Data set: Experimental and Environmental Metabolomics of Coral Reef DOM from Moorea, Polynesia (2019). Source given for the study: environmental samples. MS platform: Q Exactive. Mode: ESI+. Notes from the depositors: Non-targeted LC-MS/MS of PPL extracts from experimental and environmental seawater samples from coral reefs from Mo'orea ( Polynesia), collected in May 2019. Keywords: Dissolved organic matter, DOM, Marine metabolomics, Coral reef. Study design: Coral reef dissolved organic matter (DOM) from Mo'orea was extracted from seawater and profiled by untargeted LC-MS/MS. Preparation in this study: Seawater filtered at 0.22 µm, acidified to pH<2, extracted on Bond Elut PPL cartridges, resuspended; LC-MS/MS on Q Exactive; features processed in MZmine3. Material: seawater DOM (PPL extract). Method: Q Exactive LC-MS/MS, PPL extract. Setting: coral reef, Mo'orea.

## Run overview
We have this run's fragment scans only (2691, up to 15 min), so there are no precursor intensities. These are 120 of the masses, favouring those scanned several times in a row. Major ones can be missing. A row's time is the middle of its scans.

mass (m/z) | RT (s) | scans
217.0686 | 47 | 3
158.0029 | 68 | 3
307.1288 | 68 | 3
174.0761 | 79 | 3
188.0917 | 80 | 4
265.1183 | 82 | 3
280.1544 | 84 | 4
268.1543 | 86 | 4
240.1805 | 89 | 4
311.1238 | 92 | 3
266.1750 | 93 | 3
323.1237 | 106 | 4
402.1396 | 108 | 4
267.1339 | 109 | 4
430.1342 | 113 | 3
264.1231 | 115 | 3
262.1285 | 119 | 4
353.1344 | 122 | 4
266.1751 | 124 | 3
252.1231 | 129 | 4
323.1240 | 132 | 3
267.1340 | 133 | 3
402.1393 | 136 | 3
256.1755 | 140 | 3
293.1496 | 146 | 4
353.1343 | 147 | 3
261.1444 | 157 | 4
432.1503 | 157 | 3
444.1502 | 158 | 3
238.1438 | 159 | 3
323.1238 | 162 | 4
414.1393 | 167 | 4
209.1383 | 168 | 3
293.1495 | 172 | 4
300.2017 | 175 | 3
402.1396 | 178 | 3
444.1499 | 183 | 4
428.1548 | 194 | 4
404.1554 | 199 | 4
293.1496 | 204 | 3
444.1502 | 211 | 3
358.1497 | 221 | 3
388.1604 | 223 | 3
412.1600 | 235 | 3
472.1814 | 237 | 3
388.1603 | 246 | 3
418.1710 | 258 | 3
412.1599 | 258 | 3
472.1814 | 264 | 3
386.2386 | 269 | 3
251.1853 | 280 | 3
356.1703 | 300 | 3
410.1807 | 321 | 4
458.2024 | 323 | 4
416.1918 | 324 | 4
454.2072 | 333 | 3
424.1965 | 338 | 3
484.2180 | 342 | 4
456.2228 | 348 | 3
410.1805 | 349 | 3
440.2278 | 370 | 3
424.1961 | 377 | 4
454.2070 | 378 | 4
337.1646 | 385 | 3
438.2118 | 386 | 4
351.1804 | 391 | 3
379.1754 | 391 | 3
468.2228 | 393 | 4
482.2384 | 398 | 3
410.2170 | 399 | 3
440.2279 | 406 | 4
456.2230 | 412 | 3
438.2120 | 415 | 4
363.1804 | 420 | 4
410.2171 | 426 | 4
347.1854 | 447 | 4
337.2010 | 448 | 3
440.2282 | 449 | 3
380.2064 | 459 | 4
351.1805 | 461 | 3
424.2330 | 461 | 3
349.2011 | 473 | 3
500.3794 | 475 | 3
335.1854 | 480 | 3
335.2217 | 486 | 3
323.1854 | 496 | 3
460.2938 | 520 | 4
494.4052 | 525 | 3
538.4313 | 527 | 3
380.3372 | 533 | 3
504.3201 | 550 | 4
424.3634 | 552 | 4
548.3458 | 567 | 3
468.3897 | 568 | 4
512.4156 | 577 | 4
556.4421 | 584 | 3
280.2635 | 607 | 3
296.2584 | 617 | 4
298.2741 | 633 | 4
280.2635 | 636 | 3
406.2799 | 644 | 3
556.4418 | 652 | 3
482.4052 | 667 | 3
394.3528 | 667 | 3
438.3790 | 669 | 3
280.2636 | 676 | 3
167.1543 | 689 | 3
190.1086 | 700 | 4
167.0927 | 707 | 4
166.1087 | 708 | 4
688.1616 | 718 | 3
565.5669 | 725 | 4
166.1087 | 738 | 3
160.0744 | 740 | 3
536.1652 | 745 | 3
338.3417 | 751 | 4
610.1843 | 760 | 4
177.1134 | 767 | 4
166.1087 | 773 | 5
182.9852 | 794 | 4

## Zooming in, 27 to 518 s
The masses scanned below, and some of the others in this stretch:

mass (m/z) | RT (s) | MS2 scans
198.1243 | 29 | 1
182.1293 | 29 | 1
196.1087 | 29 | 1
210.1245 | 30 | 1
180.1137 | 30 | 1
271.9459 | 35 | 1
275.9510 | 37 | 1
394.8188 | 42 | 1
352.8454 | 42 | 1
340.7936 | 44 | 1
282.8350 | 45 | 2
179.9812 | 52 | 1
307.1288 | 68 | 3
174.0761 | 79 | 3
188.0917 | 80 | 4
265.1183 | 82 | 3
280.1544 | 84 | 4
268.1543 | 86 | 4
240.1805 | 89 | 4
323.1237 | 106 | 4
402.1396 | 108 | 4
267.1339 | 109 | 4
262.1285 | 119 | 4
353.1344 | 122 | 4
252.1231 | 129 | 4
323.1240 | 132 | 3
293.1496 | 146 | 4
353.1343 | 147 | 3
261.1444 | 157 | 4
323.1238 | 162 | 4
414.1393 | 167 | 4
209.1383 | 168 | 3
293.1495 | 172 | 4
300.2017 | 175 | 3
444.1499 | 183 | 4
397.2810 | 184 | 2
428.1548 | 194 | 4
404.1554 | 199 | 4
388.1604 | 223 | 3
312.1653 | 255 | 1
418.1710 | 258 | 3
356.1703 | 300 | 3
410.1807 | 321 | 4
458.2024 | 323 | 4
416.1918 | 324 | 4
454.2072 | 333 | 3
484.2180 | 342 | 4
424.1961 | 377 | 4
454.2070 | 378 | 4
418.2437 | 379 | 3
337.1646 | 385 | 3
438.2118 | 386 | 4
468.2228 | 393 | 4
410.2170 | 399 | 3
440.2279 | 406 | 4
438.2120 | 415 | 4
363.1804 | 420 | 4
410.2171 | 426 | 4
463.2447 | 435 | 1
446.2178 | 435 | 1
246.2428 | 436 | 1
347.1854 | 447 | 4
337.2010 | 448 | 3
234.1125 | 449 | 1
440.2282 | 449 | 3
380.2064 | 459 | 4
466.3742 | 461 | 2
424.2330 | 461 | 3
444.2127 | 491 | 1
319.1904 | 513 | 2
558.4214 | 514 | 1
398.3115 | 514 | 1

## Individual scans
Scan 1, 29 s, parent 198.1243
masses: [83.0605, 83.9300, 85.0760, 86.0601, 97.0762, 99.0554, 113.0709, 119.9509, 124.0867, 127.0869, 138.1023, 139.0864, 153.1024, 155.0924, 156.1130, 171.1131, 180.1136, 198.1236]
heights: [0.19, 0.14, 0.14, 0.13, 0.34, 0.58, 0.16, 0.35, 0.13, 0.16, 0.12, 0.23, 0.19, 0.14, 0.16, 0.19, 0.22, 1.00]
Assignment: Ion C9H16N3O2+, likely [M+H]+ of C9H15N3O2; structure open. This scan alone may not settle the call.
Peak formulas, by exact mass:
- 83.0605 C4H7N2+ (loss of C5H9NO2)
- 85.0760 C4H9N2+ (loss of C5H7NO2)
- 86.0601 C4H8NO+ (loss of C5H8N2O)
- 97.0762 C5H9N2+ (loss of C4H7NO2)
- 99.0554 C4H7N2O+ (loss of C5H9NO)
- 113.0709 C5H9N2O+ (loss of C4H7NO)
- 124.0867 C6H10N3+ (loss of C3H6O2)
- 127.0869 C6H11N2O+ (loss of C3H5NO)
- 138.1023 C7H12N3+ (loss of C2H4O2)
- 139.0864 C7H11N2O+ (loss of C2H5NO)
- 153.1024 C8H13N2O+ (loss of CH3NO)
- 156.1130 C7H14N3O+ (loss of C2H2O)
- 171.1131 C8H15N2O2+ (loss of HCN)
- 180.1136 C9H14N3O+ (loss of H2O)
- 198.1236 C9H16N3O2+ (precursor)

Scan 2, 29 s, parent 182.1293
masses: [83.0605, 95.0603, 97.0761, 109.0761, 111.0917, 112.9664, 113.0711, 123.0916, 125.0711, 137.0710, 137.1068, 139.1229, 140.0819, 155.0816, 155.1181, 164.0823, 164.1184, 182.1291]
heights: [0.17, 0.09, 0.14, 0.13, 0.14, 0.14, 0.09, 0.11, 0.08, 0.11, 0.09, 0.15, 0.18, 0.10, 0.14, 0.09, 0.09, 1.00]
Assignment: Tentative composition C9H16N3O+.
Peak formulas, by exact mass:
- 83.0605 C4H7N2+ (loss of C5H9NO)
- 95.0603 C5H7N2+ (loss of C4H9NO)
- 97.0761 C5H9N2+ (loss of C4H7NO)
- 109.0761 C6H9N2+ (loss of C3H7NO)
- 111.0917 C6H11N2+ (loss of C3H5NO)
- 113.0711 C5H9N2O+ (loss of C4H7N)
- 123.0916 C7H11N2+ (loss of C2H5NO)
- 125.0711 C6H9N2O+ (loss of C3H7N)
- 137.0710 C7H9N2O+ (loss of C2H7N)
- 137.1068 C8H13N2+ (loss of CH3NO)
- 139.1229 C8H15N2+ (loss of HNCO)
- 140.0819 C6H10N3O+ (loss of C3H6)
- 155.1181 C8H15N2O+ (loss of HCN)
- 164.1184 C9H14N3+ (loss of H2O)
- 182.1291 C9H16N3O+ (precursor)

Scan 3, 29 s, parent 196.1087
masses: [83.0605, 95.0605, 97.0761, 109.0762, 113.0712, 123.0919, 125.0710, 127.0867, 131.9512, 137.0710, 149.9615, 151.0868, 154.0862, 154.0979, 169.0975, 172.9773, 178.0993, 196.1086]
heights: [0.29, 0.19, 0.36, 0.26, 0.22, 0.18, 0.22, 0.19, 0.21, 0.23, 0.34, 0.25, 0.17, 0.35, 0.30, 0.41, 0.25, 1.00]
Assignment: Neutral losses: H2O to 178.0993, HCN to 169.0975, C2H2O to 154.0979, CH3NO to 151.0868. Low-mass fragments fit 169.0975 C8H13N2O2+, 154.0979 C7H12N3O+, 154.0862 C8H12NO2+, 151.0868 C8H11N2O+, 137.0710 C7H9N2O+, 127.0867 C6H11N2O+, 125.0710 C6H9N2O+, 123.0919 C7H11N2+, 113.0712 C5H9N2O+, 109.0762 C6H9N2+, 97.0761 C5H9N2+, 95.0605 C5H7N2+, 83.0605 C4H7N2+. No confident formula. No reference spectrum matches.

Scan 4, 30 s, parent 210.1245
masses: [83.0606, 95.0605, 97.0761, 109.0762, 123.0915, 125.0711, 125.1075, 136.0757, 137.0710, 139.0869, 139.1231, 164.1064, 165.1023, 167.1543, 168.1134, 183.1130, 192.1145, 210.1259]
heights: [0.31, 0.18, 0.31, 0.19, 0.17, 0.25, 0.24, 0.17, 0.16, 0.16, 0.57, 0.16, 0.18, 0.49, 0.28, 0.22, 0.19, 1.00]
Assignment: Neutral losses: H2O to 192.1145, HCN to 183.1130, C2H2O to 168.1134, CH3NO to 165.1023. Low-mass fragments fit 168.1134 C8H14N3O+, 165.1023 C9H13N2O+, 139.1231 C8H15N2+, 139.0869 C7H11N2O+, 137.0710 C7H9N2O+, 136.0757 C8H10NO+, 125.1075 C7H13N2+, 125.0711 C6H9N2O+, 123.0915 C7H11N2+, 109.0762 C6H9N2+, 97.0761 C5H9N2+, 95.0605 C5H7N2+, 83.0606 C4H7N2+. No confident formula. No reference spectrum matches.

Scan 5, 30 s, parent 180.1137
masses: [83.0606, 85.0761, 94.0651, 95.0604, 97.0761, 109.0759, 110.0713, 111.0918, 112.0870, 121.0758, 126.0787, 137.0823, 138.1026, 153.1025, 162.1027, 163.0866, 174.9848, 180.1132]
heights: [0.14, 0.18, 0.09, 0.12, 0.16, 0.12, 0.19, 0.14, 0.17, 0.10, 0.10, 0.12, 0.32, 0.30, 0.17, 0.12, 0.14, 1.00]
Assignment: Appears at about the same time as scan 1, and together they fit one molecule, C9H15N3O2, as [M+H]+ there and [M+H-H2O]+ here. So this ion is probably C9H14N3O+.
Peak formulas, by exact mass:
- 83.0606 C4H7N2+ (loss of C5H7NO)
- 85.0761 C4H9N2+ (loss of C5H5NO)
- 94.0651 C6H8N+ (loss of C3H6N2O)
- 95.0604 C5H7N2+ (loss of C4H7NO)
- 97.0761 C5H9N2+ (loss of C4H5NO)
- 109.0759 C6H9N2+ (loss of C3H5NO)
- 110.0713 C5H8N3+ (loss of C4H6O)
- 111.0918 C6H11N2+ (loss of C3H3NO)
- 112.0870 C5H10N3+ (loss of C4H4O)
- 121.0758 C7H9N2+ (loss of C2H5NO)
- 138.1026 C7H12N3+ (loss of C2H2O)
- 153.1025 C8H13N2O+ (loss of HCN)
- 162.1027 C9H12N3+ (loss of H2O)
- 163.0866 C9H11N2O+ (loss of NH3)
- 180.1132 C9H14N3O+ (precursor)

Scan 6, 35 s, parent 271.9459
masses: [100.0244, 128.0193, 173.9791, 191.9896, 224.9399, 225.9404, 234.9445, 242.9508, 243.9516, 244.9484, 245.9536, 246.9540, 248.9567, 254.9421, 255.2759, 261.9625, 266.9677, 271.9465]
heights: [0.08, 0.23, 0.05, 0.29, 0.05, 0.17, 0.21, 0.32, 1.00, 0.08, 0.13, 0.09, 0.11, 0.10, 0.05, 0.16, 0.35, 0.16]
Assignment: Reads as inorganic or metal-containing ion.

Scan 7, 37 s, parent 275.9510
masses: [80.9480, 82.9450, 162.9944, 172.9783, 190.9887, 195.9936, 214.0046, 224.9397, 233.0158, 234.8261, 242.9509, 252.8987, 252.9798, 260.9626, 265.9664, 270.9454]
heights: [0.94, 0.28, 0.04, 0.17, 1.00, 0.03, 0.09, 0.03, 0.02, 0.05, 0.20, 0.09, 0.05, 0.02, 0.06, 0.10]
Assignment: Reads as inorganic or metal-containing ion.

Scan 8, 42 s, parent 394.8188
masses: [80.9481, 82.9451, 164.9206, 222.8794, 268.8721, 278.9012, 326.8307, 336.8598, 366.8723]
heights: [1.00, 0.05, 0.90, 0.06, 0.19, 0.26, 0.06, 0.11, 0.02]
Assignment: Reads as inorganic or metal-containing ion.

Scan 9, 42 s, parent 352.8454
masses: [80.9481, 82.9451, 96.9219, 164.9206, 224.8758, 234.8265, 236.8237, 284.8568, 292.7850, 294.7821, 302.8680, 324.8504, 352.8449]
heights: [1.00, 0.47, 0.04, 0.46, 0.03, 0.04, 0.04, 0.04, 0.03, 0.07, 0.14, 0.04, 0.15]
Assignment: Reads as inorganic or metal-containing ion.

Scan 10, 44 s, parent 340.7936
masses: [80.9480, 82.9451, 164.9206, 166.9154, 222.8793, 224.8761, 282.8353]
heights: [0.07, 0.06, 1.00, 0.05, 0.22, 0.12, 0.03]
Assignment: Reads as inorganic or metal-containing ion.

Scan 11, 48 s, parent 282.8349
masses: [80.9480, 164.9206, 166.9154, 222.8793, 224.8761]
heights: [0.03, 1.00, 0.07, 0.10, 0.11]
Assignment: Reads as inorganic or metal-containing ion.

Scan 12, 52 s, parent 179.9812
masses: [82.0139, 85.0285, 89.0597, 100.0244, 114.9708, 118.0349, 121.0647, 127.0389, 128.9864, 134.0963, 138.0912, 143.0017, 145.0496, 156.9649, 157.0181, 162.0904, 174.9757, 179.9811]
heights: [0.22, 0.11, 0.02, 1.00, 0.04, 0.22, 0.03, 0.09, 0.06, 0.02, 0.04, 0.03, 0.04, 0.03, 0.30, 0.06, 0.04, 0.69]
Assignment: Neutral losses: SO3 to 100.0244. No confident formula. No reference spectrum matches.

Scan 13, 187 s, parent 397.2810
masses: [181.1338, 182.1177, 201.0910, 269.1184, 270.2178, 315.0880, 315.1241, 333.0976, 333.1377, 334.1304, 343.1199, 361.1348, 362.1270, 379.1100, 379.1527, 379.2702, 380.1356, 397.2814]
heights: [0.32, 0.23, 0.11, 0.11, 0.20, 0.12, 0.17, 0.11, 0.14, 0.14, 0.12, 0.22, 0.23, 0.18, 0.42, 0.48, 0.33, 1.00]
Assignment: Tentative composition C20H37N4O4+.

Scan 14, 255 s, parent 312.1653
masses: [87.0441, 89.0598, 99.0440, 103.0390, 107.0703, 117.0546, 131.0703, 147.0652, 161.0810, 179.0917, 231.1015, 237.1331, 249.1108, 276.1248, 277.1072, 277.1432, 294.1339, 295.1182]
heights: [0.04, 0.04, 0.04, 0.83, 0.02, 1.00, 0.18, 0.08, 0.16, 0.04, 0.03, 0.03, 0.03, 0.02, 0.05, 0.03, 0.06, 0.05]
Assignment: Ion C12H26NO8+, likely [M+NH4]+ of C12H22O8; structure open.
Peak formulas, by exact mass:
- 87.0441 C4H7O2+
- 89.0598 C4H9O2+
- 99.0440 C5H7O2+
- 103.0390 C4H7O3+
- 117.0546 C5H9O3+ (loss of C7H17NO5)
- 131.0703 C6H11O3+ (loss of C6H15NO5)
- 147.0652 C6H11O4+ (loss of C6H15NO4)
- 161.0810 C7H13O4+ (loss of C5H13NO4)
- 179.0917 C7H15O5+ (loss of C5H11NO3)

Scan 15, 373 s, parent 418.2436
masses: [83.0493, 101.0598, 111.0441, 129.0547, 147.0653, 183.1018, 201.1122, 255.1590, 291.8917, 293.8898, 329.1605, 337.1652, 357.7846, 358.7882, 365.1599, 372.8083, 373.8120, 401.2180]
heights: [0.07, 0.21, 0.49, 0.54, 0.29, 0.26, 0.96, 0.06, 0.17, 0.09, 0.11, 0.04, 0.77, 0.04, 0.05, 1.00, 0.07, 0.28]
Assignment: The ion is C20H36NO8+.
Peak formulas, by exact mass:
- 83.0493 C5H7O+
- 101.0598 C5H9O2+
- 111.0441 C6H7O2+
- 129.0547 C6H9O3+
- 147.0653 C6H11O4+
- 183.1018 C10H15O3+
- 201.1122 C10H17O4+
- 255.1590 C14H23O4+ (loss of C6H13NO4)
- 329.1605 C16H25O7+ (loss of C4H11NO)
- 337.1652 C18H25O6+
- 401.2180 C20H33O8+ (loss of NH3)

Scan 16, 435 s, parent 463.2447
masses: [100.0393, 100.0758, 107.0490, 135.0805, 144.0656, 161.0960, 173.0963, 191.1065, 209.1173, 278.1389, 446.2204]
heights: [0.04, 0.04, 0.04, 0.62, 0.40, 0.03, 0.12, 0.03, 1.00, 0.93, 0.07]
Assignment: Ion C24H35N2O7+, likely [M+NH4]+ of C24H31NO7; structure open.
Peak formulas, by exact mass:
- 100.0393 C4H6NO2+
- 135.0805 C9H11O+
- 144.0656 C6H10NO3+
- 173.0963 C12H13O+
- 209.1173 C12H17O3+
- 278.1389 C15H20NO4+ (loss of C9H15NO3)

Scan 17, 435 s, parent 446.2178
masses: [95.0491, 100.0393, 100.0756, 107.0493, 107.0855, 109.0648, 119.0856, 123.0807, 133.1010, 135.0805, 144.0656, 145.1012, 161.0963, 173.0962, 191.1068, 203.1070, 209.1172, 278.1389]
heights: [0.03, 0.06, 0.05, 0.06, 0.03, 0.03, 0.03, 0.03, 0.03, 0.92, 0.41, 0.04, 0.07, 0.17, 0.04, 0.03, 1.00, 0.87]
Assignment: Appears at about the same time as scan 16, and together they fit one molecule, C24H31NO7, as [M+NH4]+ there and [M+H]+ here. So this ion is probably C24H32NO7+.
Peak formulas, by exact mass:
- 100.0393 C4H6NO2+
- 100.0756 C5H10NO+
- 107.0493 C7H7O+
- 135.0805 C9H11O+
- 144.0656 C6H10NO3+
- 145.1012 C11H13+
- 161.0963 C11H13O+
- 173.0962 C12H13O+
- 191.1068 C12H15O2+
- 209.1172 C12H17O3+
- 278.1389 C15H20NO4+ (loss of C9H12O3)

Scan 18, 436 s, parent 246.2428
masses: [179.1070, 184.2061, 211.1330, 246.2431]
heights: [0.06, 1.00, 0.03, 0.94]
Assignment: Ion C14H32NO2+, likely [M+H]+ of C14H31NO2; structure open.
Peak formulas, by exact mass:
- 184.2061 C12H26N+ (loss of C2H6O2)
- 246.2431 C14H32NO2+ (precursor)
Chance of each structure for C14H31NO2 [M+H]+:
- 2-[2-(decylamino)ethoxy]ethanol, CCCCCCCCCCNCCOCCO, p=0.34
- something else, p=0.66

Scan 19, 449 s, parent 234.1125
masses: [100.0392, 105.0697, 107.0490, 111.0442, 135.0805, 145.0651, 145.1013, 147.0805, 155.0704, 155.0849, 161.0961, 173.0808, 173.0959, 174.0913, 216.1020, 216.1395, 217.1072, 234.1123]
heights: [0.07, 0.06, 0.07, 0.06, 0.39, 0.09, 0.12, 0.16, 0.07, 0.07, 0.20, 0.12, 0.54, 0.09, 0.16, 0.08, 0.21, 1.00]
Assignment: Ion C13H16NO3+, likely [M+H]+ of C13H15NO3; structure open.
Peak formulas, by exact mass:
- 100.0392 C4H6NO2+ (loss of C9H10O)
- 105.0697 C8H9+ (loss of C5H7NO3)
- 107.0490 C7H7O+ (loss of C6H9NO2)
- 111.0442 C6H7O2+ (loss of C7H9NO)
- 135.0805 C9H11O+ (loss of C4H5NO2)
- 145.0651 C10H9O+ (loss of C3H7NO2)
- 145.1013 C11H13+ (loss of C2H3NO3)
- 147.0805 C10H11O+ (loss of C3H5NO2)
- 155.0704 C8H11O3+ (loss of C5H5N)
- 155.0849 C12H11+ (loss of CH5NO3)
- 161.0961 C11H13O+ (loss of C2H3NO2)
- 173.0959 C12H13O+ (loss of CH3NO2)
- 174.0913 C11H12NO+ (loss of C2H4O2)
- 216.1020 C13H14NO2+ (loss of H2O)
- 234.1123 C13H16NO3+ (precursor)

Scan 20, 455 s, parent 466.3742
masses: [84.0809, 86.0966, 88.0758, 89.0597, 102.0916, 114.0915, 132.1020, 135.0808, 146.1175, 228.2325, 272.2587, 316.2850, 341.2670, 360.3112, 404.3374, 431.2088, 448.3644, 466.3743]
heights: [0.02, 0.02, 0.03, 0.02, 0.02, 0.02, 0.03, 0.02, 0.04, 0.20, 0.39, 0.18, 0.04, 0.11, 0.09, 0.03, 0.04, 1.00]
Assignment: Tentative composition C24H52NO7+.
Peak formulas, by exact mass:
- 84.0809 C5H10N+
- 86.0966 C5H12N+
- 88.0758 C4H10NO+
- 102.0916 C5H12NO+
- 114.0915 C6H12NO+
- 132.1020 C6H14NO2+
- 135.0808 C9H11O+
- 146.1175 C7H16NO2+
- 228.2325 C14H30NO+
- 272.2587 C16H34NO2+ (loss of C8H18O5)
- 316.2850 C18H38NO3+ (loss of C6H14O4)
- 360.3112 C20H42NO4+ (loss of C4H10O3)
- 404.3374 C22H46NO5+ (loss of C2H6O2)
- 448.3644 C24H50NO6+ (loss of H2O)
- 466.3743 C24H52NO7+ (precursor)

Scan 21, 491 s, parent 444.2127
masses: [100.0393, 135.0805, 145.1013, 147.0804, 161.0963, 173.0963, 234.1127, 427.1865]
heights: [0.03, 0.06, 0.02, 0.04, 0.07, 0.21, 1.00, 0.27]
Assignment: The ion is C23H30N3O6+. Likely class: Benzene and substituted derivatives.
Peak formulas, by exact mass:
- 135.0805 C9H11O+
- 147.0804 C10H11O+
- 161.0963 C11H13O+
- 173.0963 C12H13O+
- 234.1127 C13H16NO3+
- 427.1865 C23H27N2O6+ (loss of NH3)

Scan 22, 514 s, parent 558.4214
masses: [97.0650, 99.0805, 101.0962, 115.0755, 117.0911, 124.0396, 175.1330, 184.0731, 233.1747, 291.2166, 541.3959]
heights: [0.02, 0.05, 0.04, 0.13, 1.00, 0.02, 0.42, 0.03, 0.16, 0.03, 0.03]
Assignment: Tentatively PPG (9), CC(O)COC(C)COC(C)COC(C)COC(C)COC(C)COC(C)COC(C)COC(C)CO (C27H56O10, [M+NH4]+). Likely class: Organooxygen compounds.
Peak formulas, by exact mass:
- 99.0805 C6H11O+
- 101.0962 C6H13O+
- 115.0755 C6H11O2+
- 117.0911 C6H13O2+
- 175.1330 C9H19O3+
- 233.1747 C12H25O4+
Chance of each structure for C27H56O10 [M+NH4]+:
- PPG (9), CC(O)COC(C)COC(C)COC(C)COC(C)COC(C)COC(C)COC(C)COC(C)CO, p=0.67
- something else, p=0.33

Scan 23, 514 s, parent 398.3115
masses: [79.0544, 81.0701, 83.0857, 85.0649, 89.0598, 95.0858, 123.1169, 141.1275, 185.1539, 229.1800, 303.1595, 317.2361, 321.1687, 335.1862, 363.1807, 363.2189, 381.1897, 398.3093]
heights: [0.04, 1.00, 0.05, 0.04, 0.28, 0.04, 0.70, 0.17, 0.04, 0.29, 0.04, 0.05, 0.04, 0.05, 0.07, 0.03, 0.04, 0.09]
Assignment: Tentative composition C19H44NO7+.
Peak formulas, by exact mass:
- 79.0544 C6H7+
- 81.0701 C6H9+
- 83.0857 C6H11+
- 89.0598 C4H9O2+
- 95.0858 C7H11+
- 123.1169 C9H15+
- 141.1275 C9H17O+
- 185.1539 C11H21O2+
- 398.3093 C19H44NO7+ (precursor)

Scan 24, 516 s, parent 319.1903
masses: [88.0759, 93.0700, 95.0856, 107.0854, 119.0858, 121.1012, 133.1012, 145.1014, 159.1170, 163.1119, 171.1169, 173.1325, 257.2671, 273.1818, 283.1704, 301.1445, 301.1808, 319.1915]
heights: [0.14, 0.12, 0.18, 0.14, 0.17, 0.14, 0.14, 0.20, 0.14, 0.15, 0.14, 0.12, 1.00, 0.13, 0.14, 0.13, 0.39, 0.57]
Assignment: The ion is C19H27O4+.
Peak formulas, by exact mass:
- 93.0700 C7H9+
- 95.0856 C7H11+
- 107.0854 C8H11+
- 119.0858 C9H11+
- 121.1012 C9H13+ (loss of C10H14O4)
- 133.1012 C10H13+ (loss of C9H14O4)
- 145.1014 C11H13+ (loss of C8H14O4)
- 159.1170 C12H15+ (loss of C7H12O4)
- 163.1119 C11H15O+ (loss of C8H12O3)
- 171.1169 C13H15+ (loss of C6H12O4)
- 173.1325 C13H17+ (loss of C6H10O4)
- 283.1704 C19H23O2+ (loss of 2 H2O)
- 301.1808 C19H25O3+ (loss of H2O)
- 319.1915 C19H27O4+ (precursor)

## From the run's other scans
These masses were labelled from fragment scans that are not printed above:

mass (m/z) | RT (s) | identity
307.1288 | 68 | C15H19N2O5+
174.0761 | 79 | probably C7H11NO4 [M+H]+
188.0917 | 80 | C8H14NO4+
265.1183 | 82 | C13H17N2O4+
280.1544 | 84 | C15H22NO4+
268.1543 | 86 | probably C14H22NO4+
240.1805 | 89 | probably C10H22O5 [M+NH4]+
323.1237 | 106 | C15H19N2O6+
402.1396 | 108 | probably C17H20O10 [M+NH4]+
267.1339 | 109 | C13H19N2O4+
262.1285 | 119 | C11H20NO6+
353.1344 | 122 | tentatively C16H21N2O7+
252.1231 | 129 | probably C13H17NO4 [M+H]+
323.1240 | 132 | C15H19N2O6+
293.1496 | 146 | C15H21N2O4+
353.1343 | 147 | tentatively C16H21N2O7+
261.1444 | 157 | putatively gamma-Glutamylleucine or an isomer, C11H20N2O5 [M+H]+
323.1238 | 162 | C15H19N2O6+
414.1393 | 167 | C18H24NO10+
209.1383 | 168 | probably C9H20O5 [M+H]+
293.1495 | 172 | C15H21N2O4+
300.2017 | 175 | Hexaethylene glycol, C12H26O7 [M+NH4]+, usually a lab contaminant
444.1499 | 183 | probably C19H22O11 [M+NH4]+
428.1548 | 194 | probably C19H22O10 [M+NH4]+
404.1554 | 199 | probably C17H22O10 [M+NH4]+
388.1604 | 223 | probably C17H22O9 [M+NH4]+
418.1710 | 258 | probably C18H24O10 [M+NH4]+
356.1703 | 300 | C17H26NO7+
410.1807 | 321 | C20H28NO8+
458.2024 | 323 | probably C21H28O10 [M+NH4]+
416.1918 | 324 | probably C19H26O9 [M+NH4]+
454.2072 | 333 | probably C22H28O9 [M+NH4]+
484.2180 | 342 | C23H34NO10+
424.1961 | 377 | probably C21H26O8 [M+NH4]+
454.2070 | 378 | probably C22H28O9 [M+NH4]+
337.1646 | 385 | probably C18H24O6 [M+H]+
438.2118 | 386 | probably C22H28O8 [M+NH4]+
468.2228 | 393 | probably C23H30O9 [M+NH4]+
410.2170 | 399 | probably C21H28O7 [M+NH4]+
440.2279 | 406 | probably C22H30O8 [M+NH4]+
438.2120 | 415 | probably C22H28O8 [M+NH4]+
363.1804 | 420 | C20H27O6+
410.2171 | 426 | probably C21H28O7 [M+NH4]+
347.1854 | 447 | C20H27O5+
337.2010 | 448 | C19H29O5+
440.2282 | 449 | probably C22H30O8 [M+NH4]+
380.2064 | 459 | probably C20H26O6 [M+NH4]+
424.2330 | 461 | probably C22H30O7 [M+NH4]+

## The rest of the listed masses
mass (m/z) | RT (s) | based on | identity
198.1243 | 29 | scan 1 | probably C9H15N3O2 [M+H]+
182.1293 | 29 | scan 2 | tentatively C9H16N3O+
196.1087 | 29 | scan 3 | no label
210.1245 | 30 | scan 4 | no label
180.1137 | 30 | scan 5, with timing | probably [M+H-H2O]+ of the molecule that gives 198.1243 (C9H15N3O2)
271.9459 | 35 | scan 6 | probably an inorganic or metal-containing ion
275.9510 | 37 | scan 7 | probably an inorganic or metal-containing ion
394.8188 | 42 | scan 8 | probably an inorganic or metal-containing ion
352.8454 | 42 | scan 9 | probably an inorganic or metal-containing ion
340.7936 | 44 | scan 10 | probably an inorganic or metal-containing ion
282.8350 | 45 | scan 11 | probably an inorganic or metal-containing ion
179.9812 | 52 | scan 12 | no label
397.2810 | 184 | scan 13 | tentatively C20H37N4O4+
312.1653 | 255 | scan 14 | probably C12H22O8 [M+NH4]+
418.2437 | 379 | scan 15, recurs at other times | C20H36NO8+ (perhaps background, or a peak's tail)
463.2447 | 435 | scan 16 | probably C24H31NO7 [M+NH4]+
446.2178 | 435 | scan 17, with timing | probably [M+H]+ of the molecule that gives 463.2447 (C24H31NO7)
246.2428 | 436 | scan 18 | probably C14H31NO2 [M+H]+
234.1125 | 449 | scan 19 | probably C13H15NO3 [M+H]+
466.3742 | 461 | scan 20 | tentatively C24H52NO7+, in a PEG-type series, so probably a contaminant
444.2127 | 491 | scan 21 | C23H30N3O6+
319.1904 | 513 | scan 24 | C19H27O4+
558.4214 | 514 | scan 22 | tentatively PPG (9), C27H56O10 [M+NH4]+, usually a lab contaminant
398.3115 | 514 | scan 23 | tentatively C19H44NO7+

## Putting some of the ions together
- At 29 s, 2 masses probably come from one molecule, C9H15N3O2: 198.1243 [M+H]+ and 180.1137 [M+H-H2O]+.
- At 435 s, 2 masses probably come from one molecule, C24H31NO7: 463.2447 [M+NH4]+ and 446.2178 [M+H]+.